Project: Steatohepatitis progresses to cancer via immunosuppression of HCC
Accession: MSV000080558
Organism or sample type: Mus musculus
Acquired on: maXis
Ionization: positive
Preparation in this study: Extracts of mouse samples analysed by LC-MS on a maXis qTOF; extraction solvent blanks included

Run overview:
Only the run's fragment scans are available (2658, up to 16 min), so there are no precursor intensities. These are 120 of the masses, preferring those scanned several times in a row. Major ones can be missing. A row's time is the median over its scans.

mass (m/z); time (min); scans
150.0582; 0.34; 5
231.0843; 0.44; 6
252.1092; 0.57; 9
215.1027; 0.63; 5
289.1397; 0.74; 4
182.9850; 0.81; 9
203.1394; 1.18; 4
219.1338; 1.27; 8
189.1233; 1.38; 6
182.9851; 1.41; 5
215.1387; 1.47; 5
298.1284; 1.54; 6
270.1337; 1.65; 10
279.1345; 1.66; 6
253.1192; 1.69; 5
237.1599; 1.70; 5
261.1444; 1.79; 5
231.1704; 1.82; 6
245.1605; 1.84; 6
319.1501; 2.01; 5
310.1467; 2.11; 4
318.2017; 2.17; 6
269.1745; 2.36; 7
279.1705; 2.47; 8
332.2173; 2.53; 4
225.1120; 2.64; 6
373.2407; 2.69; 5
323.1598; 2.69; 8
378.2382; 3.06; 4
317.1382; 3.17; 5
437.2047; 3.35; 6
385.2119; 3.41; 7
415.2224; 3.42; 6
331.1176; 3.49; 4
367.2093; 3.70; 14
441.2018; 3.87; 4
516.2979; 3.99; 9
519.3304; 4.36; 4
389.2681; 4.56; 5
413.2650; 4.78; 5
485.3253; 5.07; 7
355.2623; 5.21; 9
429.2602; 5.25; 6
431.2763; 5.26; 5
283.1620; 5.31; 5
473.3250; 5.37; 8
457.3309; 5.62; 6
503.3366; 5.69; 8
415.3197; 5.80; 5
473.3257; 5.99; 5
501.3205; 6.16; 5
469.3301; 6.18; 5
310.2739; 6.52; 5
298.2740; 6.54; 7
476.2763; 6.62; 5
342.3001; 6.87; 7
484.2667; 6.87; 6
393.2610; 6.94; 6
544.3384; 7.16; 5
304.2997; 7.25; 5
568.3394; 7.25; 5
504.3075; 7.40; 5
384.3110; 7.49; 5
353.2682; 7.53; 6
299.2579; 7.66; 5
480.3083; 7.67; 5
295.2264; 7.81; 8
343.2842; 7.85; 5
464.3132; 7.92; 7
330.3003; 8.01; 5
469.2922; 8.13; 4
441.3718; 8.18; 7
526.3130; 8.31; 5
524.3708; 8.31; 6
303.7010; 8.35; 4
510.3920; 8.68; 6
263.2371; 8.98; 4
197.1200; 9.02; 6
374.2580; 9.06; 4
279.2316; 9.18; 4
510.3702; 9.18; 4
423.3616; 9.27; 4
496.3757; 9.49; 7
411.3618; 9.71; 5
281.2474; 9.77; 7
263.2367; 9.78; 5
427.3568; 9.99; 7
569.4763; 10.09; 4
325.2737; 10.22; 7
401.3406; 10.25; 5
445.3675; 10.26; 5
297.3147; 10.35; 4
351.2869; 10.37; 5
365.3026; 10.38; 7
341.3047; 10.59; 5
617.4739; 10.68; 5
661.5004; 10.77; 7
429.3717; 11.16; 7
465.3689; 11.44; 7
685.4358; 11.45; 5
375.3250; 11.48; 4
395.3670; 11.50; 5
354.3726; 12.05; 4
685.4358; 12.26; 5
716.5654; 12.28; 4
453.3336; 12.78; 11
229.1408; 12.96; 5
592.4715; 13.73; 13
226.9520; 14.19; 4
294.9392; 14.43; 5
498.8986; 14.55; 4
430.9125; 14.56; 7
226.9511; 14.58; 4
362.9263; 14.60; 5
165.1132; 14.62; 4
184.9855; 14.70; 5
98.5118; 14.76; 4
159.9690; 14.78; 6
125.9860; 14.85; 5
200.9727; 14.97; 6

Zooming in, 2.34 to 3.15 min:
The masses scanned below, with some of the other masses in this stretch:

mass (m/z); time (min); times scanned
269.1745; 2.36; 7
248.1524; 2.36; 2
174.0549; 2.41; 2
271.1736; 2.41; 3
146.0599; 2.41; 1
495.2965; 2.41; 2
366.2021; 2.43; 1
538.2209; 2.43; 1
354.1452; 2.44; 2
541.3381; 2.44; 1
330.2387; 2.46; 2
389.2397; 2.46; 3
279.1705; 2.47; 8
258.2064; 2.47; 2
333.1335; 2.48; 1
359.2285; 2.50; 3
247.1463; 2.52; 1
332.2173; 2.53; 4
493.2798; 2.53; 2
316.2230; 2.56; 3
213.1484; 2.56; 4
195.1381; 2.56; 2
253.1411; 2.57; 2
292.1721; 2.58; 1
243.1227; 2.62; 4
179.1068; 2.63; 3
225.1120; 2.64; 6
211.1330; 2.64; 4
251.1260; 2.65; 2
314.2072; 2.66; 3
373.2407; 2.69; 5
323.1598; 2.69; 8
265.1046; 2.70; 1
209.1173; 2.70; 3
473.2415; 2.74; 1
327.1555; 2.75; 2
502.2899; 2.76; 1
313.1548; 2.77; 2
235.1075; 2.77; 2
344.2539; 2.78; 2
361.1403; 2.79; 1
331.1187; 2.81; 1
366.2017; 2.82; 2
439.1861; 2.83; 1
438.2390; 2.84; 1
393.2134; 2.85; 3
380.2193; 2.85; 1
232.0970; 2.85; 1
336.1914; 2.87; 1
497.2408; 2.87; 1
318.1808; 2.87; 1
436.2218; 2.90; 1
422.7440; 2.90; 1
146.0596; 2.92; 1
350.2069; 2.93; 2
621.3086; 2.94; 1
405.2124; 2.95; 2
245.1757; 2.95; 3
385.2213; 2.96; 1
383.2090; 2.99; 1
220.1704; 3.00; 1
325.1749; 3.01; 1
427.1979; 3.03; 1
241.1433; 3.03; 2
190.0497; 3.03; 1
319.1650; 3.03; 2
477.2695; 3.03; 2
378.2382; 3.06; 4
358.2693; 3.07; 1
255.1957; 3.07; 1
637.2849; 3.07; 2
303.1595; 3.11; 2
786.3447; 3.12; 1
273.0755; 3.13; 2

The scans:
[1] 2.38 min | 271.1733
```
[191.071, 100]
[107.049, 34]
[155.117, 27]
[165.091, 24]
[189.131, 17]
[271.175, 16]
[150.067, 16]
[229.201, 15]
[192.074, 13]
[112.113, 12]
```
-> No confident match or formula.

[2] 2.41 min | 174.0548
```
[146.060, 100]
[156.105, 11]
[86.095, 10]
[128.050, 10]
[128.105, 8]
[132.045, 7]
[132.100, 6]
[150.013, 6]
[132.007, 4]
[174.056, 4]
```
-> Ion C10H8NO2+, likely [M+H]+ of C10H7NO2; structure open. This scan alone may not settle the call.
Peaks: 174.056 precursor; 146.060 C9H8NO+ (CO lost); 132.045 C8H6NO+ (C2H2O lost); 128.050 C9H6N+ (CH2O2 lost)

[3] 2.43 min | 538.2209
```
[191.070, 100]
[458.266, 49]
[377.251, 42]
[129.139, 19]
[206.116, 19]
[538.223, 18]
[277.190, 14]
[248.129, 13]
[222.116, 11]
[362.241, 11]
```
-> Ion C25H36N3O8S+, likely [M+H]+ of C25H35N3O8S; structure open. This scan alone may not settle the call.
Peaks: 538.223 precursor; 458.266 C25H36N3O5+ (SO3 lost); 248.129 C14H18NO3+; 222.116 C9H20NO3S+; 191.070 C11H11O3+; 129.139 C7H17N2+

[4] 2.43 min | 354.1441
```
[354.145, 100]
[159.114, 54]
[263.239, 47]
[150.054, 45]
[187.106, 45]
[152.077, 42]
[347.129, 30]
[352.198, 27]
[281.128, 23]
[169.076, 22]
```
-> No confident match or formula.

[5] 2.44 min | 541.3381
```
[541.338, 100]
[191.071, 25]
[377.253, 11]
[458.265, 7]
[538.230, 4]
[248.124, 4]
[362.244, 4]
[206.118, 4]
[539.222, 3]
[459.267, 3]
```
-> Ion C30H45N4O5+, likely [M+H]+ of C30H44N4O5; structure open.
Peaks: 541.338 precursor; 458.265 C25H36N3O5+ (C5H9N lost); 377.253 C20H33N4O3+; 362.244 C20H32N3O3+; 248.124 C9H18N3O5+; 206.118 C12H16NO2+; 191.071 C11H11O3+

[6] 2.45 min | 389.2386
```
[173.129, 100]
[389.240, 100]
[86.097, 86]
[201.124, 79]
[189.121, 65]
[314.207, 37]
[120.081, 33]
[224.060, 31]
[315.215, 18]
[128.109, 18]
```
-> Ion C17H33N4O6+, likely [M+H]+ of C17H32N4O6; structure open. Class: Polypeptides. This scan alone may not settle the call.
Peaks: 389.240 precursor; 314.207 C15H28N3O4+ (C2H5NO2 lost); 201.124 C9H17N2O3+; 173.129 C8H17N2O2+; 120.081 C8H10N+; 86.097 C5H12N+

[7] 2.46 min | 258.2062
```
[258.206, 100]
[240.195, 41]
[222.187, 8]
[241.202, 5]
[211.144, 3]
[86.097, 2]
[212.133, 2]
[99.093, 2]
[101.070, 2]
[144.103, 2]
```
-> Composition C14H28NO3+; not identified further.

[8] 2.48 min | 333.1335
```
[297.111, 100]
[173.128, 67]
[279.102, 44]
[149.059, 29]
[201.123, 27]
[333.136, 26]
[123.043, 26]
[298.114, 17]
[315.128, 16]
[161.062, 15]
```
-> Probably not a sample metabolite as such: calcium adduct ion, CaC12H25N2O6+.

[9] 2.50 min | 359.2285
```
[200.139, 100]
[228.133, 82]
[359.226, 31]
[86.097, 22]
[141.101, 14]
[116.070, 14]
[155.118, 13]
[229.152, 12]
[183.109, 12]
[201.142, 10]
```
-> Ion C16H31N4O5+, likely [M+H]+ of C16H30N4O5; structure open. This scan alone may not settle the call.
Ranked candidates for C16H30N4O5 [M+H]+: Gln-Leu-Val, CC(C)CC(NC(=O)C(N)CCC(N)=O)C(=O)NC(C(=O)O)C(C)C, p=0.05; Leu-Gln-Val, CC(C)CC(N)C(=O)NC(CCC(N)=O)C(=O)NC(C(=O)O)C(C)C, p=0.04; Gln-Ile-Val, CCC(C)C(NC(=O)C(N)CCC(N)=O)C(=O)NC(C(=O)O)C(C)C, p=0.03; none of these, p=0.88
Peaks: 359.226 precursor; 200.139 C9H18N3O2+; 183.109 C4H15N4O4+; 155.118 C8H15N2O+; 116.070 C5H10NO2+; 86.097 C5H12N+

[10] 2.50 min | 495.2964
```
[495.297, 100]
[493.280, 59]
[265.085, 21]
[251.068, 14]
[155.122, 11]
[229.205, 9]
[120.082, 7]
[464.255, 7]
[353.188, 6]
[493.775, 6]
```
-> Composition C28H39N4O4+; not identified further. This scan alone may not settle the call.

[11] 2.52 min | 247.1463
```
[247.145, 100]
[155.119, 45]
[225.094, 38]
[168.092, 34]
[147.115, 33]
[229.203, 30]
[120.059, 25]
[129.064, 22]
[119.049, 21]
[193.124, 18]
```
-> No confident match or formula.

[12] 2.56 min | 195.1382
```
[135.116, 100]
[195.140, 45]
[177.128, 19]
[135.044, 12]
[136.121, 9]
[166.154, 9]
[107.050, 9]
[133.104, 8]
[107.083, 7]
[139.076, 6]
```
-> Ion C12H19O2+, likely [M+H]+ of C12H18O2; structure open.
Ranked candidates for C12H18O2 [M+H]+: C=C(C)C1CC=C(C)C(OC(C)=O)C1, p=0.23; C=C(COC(C)=O)C1CC=C(C)CC1, p=0.05; Menthadienyl acetate, C=C(C)C1CCC(=C)C(OC(C)=O)C1, p=0.04; none of these, p=0.68
Peaks: 195.140 precursor; 177.128 C12H17O+ (H2O lost); 139.076 C8H11O2+ (C4H8 lost); 135.116 C10H15+ (C2H4O2 lost)

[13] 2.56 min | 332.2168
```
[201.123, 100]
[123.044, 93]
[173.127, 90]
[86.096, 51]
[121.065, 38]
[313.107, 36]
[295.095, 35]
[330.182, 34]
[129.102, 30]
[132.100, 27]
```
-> Fragments with one fitting formula: 129.102 C6H13N2O+, 123.044 C7H7O2+, 121.065 C8H9O+, 86.096 C5H12N+.

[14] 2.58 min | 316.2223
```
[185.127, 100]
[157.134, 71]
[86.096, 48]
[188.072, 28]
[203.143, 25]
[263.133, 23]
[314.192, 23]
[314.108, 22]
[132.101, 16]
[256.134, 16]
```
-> Best ion formula, uncertain: C15H30N3O4+. This scan alone may not settle the call.

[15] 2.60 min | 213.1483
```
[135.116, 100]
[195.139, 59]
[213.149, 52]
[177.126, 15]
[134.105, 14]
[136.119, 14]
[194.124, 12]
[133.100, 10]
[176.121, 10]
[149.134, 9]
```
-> Composition C12H21O3+; not identified further. This scan alone may not settle the call.

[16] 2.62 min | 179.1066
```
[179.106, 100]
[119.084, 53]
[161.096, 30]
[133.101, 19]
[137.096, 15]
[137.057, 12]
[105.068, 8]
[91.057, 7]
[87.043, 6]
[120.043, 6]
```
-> Composition C11H15O2+; not identified further. This scan alone may not settle the call.

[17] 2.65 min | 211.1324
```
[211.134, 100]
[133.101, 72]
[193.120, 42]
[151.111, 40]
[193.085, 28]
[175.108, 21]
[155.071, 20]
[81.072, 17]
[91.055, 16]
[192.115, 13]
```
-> Composition C12H19O3+; not identified further.

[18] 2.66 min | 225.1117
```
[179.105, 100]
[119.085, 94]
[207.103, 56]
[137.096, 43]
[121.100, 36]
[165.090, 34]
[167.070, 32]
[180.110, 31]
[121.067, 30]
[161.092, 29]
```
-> Composition C12H17O4+; not identified further.

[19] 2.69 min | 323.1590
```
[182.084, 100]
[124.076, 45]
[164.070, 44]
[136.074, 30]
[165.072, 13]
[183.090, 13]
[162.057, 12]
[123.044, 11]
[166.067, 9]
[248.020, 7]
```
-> Best ion formula, uncertain: C16H23N2O5+. This scan alone may not settle the call.

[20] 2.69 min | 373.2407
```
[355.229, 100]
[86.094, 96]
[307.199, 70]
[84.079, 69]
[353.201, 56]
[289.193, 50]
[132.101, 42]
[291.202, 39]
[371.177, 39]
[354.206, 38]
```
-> Unassigned.

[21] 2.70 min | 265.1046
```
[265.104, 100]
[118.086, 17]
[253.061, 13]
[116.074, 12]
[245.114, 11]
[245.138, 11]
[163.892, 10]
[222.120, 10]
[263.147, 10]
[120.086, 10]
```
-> Best ion formula, uncertain: C12H18NaO5+. Another ion of the same compound would help confirm this.

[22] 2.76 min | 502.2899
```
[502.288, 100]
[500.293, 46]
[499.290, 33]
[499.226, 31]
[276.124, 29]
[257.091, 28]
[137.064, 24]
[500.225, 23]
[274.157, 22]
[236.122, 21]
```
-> Best ion formula, uncertain: C27H40N3O6+. This scan alone may not settle the call.

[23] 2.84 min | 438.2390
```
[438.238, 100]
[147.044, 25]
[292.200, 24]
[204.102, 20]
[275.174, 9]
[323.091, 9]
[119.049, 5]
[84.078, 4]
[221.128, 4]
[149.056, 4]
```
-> Likely Dicoumaroyl Spermidine, O=C(C=Cc1ccc(O)cc1)NCCCCNCCCNC(=O)C=Cc1ccc(O)cc1 or a close isomer (C25H31N3O4, [M+H]+).
Ranked candidates for C25H31N3O4 [M+H]+: Dicoumaroyl Spermidine, O=C(C=Cc1ccc(O)cc1)NCCCCNCCCNC(=O)C=Cc1ccc(O)cc1, p=0.50; O=C1CC(c2ccc(O)cc2)NCCCN(C(=O)C=Cc2ccc(O)cc2)CCCCN1, p=0.18; none of these, p=0.32
Peaks: 438.238 precursor; 275.174 C16H23N2O2+; 221.128 C12H17N2O2+; 204.102 C12H14NO2+; 149.056 C4H9N2O4+; 147.044 C9H7O2+; 119.049 C8H7O+

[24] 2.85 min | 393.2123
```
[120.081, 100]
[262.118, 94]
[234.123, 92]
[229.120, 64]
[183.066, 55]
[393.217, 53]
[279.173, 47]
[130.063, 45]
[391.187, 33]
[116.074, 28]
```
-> Fragments with one fitting formula: 120.081 C8H10N+.

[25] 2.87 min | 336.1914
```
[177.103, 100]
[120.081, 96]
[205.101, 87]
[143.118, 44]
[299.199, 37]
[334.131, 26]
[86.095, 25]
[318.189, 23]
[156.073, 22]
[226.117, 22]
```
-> Ion C17H26N3O4+, likely [M+H]+ of C17H25N3O4; structure open.

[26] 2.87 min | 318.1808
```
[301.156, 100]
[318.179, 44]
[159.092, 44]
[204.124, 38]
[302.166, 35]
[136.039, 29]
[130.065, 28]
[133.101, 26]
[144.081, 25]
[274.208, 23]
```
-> Ion C17H24N3O3+, likely [M+H]+ of C17H23N3O3; structure open.

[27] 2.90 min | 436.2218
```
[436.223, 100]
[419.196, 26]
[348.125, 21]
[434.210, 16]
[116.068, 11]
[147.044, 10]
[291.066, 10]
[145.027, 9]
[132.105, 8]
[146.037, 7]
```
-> Best ion formula, uncertain: C25H30N3O4+.

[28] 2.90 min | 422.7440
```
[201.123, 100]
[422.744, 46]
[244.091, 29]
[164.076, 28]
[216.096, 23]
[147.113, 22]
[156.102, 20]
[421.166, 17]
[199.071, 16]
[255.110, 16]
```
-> Fragments with one fitting formula: 156.102 C8H14NO2+, 147.113 C6H15N2O2+.

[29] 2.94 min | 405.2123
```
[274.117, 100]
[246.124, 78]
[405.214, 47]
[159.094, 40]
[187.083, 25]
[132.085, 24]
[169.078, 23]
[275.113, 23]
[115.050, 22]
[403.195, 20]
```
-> Best ion formula, uncertain: C20H29N4O5+.

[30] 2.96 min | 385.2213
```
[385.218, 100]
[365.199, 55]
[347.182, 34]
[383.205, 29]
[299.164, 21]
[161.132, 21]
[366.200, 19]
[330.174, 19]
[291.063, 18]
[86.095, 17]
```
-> Unassigned.

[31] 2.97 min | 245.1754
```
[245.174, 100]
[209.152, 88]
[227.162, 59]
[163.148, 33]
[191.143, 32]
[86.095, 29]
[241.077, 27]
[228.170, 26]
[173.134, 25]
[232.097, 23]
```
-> Not annotated.

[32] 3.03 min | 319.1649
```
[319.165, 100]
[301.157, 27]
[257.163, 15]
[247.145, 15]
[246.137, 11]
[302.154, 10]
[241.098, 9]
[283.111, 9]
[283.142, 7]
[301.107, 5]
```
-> Best ion formula, uncertain: C17H23N2O4+. This scan alone may not settle the call.

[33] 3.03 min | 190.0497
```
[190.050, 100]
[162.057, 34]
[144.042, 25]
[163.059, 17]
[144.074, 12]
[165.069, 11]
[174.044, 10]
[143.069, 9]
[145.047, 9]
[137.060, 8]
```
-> Best ion formula, uncertain: C10H8NO3+.

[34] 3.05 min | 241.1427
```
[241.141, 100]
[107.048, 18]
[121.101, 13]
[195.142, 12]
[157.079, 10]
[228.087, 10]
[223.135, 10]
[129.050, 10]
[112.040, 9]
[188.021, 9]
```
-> Fragments with one fitting formula: 121.101 C9H13+.

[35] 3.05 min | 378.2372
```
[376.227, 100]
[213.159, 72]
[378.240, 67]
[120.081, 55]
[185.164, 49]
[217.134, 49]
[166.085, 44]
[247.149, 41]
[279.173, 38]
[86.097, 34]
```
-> Ion C20H32N3O4+, likely [M+H]+ of C20H31N3O4; structure open. This scan alone may not settle the call.
Peaks: 378.240 precursor; 279.173 C18H21N3+•; 247.149 C19H19+; 217.134 C13H17N2O+; 213.159 C11H21N2O2+; 120.081 C8H10N+; 86.097 C5H12N+

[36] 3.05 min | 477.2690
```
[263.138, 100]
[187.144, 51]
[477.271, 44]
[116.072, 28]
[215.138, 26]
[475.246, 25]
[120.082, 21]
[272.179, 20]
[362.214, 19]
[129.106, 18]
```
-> Best ion formula, uncertain: C24H37N4O6+. This scan alone may not settle the call.

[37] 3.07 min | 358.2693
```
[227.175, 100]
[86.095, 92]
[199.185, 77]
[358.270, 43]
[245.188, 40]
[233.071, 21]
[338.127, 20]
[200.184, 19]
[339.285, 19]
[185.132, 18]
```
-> Composition C18H36N3O4+; not identified further. This scan alone may not settle the call.

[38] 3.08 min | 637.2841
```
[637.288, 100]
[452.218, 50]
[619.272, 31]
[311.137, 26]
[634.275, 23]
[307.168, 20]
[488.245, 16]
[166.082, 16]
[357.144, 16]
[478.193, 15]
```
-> Ion C33H41N4O9+, likely [M+H]+ of C33H40N4O9; structure open. This scan alone may not settle the call.
Peaks: 637.288 precursor; 488.245 C30H34NO5+; 478.193 C23H30N2O9+•; 452.218 C25H30N3O5+; 357.144 C19H21N2O5+; 311.137 C15H21NO6+•; 307.168 C19H21N3O+•; 166.082 C4H12N3O4+

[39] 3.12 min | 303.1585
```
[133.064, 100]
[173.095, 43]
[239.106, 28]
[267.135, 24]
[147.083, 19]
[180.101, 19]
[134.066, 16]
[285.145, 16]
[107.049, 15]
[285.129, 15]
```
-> [M+H]+ of C18H22O4; best candidate, uncertain: Enterodiol, OCC(Cc1cccc(O)c1)C(CO)Cc1cccc(O)c1.

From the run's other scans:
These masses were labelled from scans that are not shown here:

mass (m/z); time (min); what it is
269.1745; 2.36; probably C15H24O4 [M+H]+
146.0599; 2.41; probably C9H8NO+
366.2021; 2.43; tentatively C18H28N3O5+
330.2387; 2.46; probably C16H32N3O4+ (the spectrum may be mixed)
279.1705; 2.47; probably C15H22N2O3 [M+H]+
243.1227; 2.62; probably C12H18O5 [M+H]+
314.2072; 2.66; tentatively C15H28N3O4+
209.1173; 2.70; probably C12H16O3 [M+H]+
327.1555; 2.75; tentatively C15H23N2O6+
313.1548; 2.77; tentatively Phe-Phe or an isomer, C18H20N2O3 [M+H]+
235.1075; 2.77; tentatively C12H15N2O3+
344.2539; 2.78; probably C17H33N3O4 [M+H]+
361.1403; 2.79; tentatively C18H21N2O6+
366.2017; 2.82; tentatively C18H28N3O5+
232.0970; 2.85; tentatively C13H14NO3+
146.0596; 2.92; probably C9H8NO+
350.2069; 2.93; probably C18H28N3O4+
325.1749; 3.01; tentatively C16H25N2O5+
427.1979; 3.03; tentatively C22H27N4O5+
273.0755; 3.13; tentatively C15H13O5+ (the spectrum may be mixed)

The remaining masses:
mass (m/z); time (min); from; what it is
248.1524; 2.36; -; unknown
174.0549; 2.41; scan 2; probably C10H7NO2 [M+H]+
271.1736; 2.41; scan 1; unknown
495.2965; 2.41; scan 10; probably C28H39N4O4+
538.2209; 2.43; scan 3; probably C25H35N3O8S [M+H]+
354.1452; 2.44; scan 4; unknown
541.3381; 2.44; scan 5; probably C30H44N4O5 [M+H]+
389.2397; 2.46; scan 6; probably C17H32N4O6 [M+H]+
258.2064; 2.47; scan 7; probably C14H28NO3+
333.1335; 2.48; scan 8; probably a calcium adduct ion
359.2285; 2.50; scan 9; probably C16H30N4O5 [M+H]+
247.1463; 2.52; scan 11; unknown
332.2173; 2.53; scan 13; unknown
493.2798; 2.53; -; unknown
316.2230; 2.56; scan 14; tentatively C15H30N3O4+
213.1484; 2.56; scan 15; probably C12H21O3+
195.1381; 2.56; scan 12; probably C12H18O2 [M+H]+
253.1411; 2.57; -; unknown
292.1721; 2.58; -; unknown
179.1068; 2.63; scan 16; probably C11H15O2+
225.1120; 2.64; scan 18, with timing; probably [M+H-H2O]+ of the molecule that gives 243.1227 (C12H18O5)
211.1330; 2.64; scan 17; probably C12H19O3+
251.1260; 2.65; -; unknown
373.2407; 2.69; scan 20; unknown
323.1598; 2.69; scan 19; tentatively C16H23N2O5+
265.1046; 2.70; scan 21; tentatively C12H18NaO5+
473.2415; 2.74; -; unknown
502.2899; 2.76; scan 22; tentatively C27H40N3O6+
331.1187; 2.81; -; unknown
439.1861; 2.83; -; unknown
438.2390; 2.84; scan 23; likely Dicoumaroyl Spermidine or an isomer, C25H31N3O4 [M+H]+
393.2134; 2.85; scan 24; unknown
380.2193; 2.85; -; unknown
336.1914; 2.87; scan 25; probably C17H25N3O4 [M+H]+
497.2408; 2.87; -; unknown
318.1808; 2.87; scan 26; probably C17H23N3O3 [M+H]+
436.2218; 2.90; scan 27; tentatively C25H30N3O4+
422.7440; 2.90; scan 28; unknown
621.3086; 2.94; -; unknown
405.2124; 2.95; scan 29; tentatively C20H29N4O5+
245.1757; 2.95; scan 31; unknown
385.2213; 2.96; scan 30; unknown
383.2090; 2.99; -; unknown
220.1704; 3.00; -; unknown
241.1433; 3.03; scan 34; unknown
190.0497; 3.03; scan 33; tentatively C10H8NO3+
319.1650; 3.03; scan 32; tentatively C17H23N2O4+
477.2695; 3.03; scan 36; tentatively C24H37N4O6+
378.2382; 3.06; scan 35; probably C20H31N3O4 [M+H]+
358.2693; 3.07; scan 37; probably C18H36N3O4+
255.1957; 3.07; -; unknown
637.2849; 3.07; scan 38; probably C33H40N4O9 [M+H]+
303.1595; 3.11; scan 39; tentatively Enterodiol, C18H22O4 [M+H]+
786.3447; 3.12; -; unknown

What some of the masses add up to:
- At 2.62 min, 2 masses probably come from one molecule, C12H18O5: 243.1227 [M+H]+ and 225.1120 [M+H-H2O]+.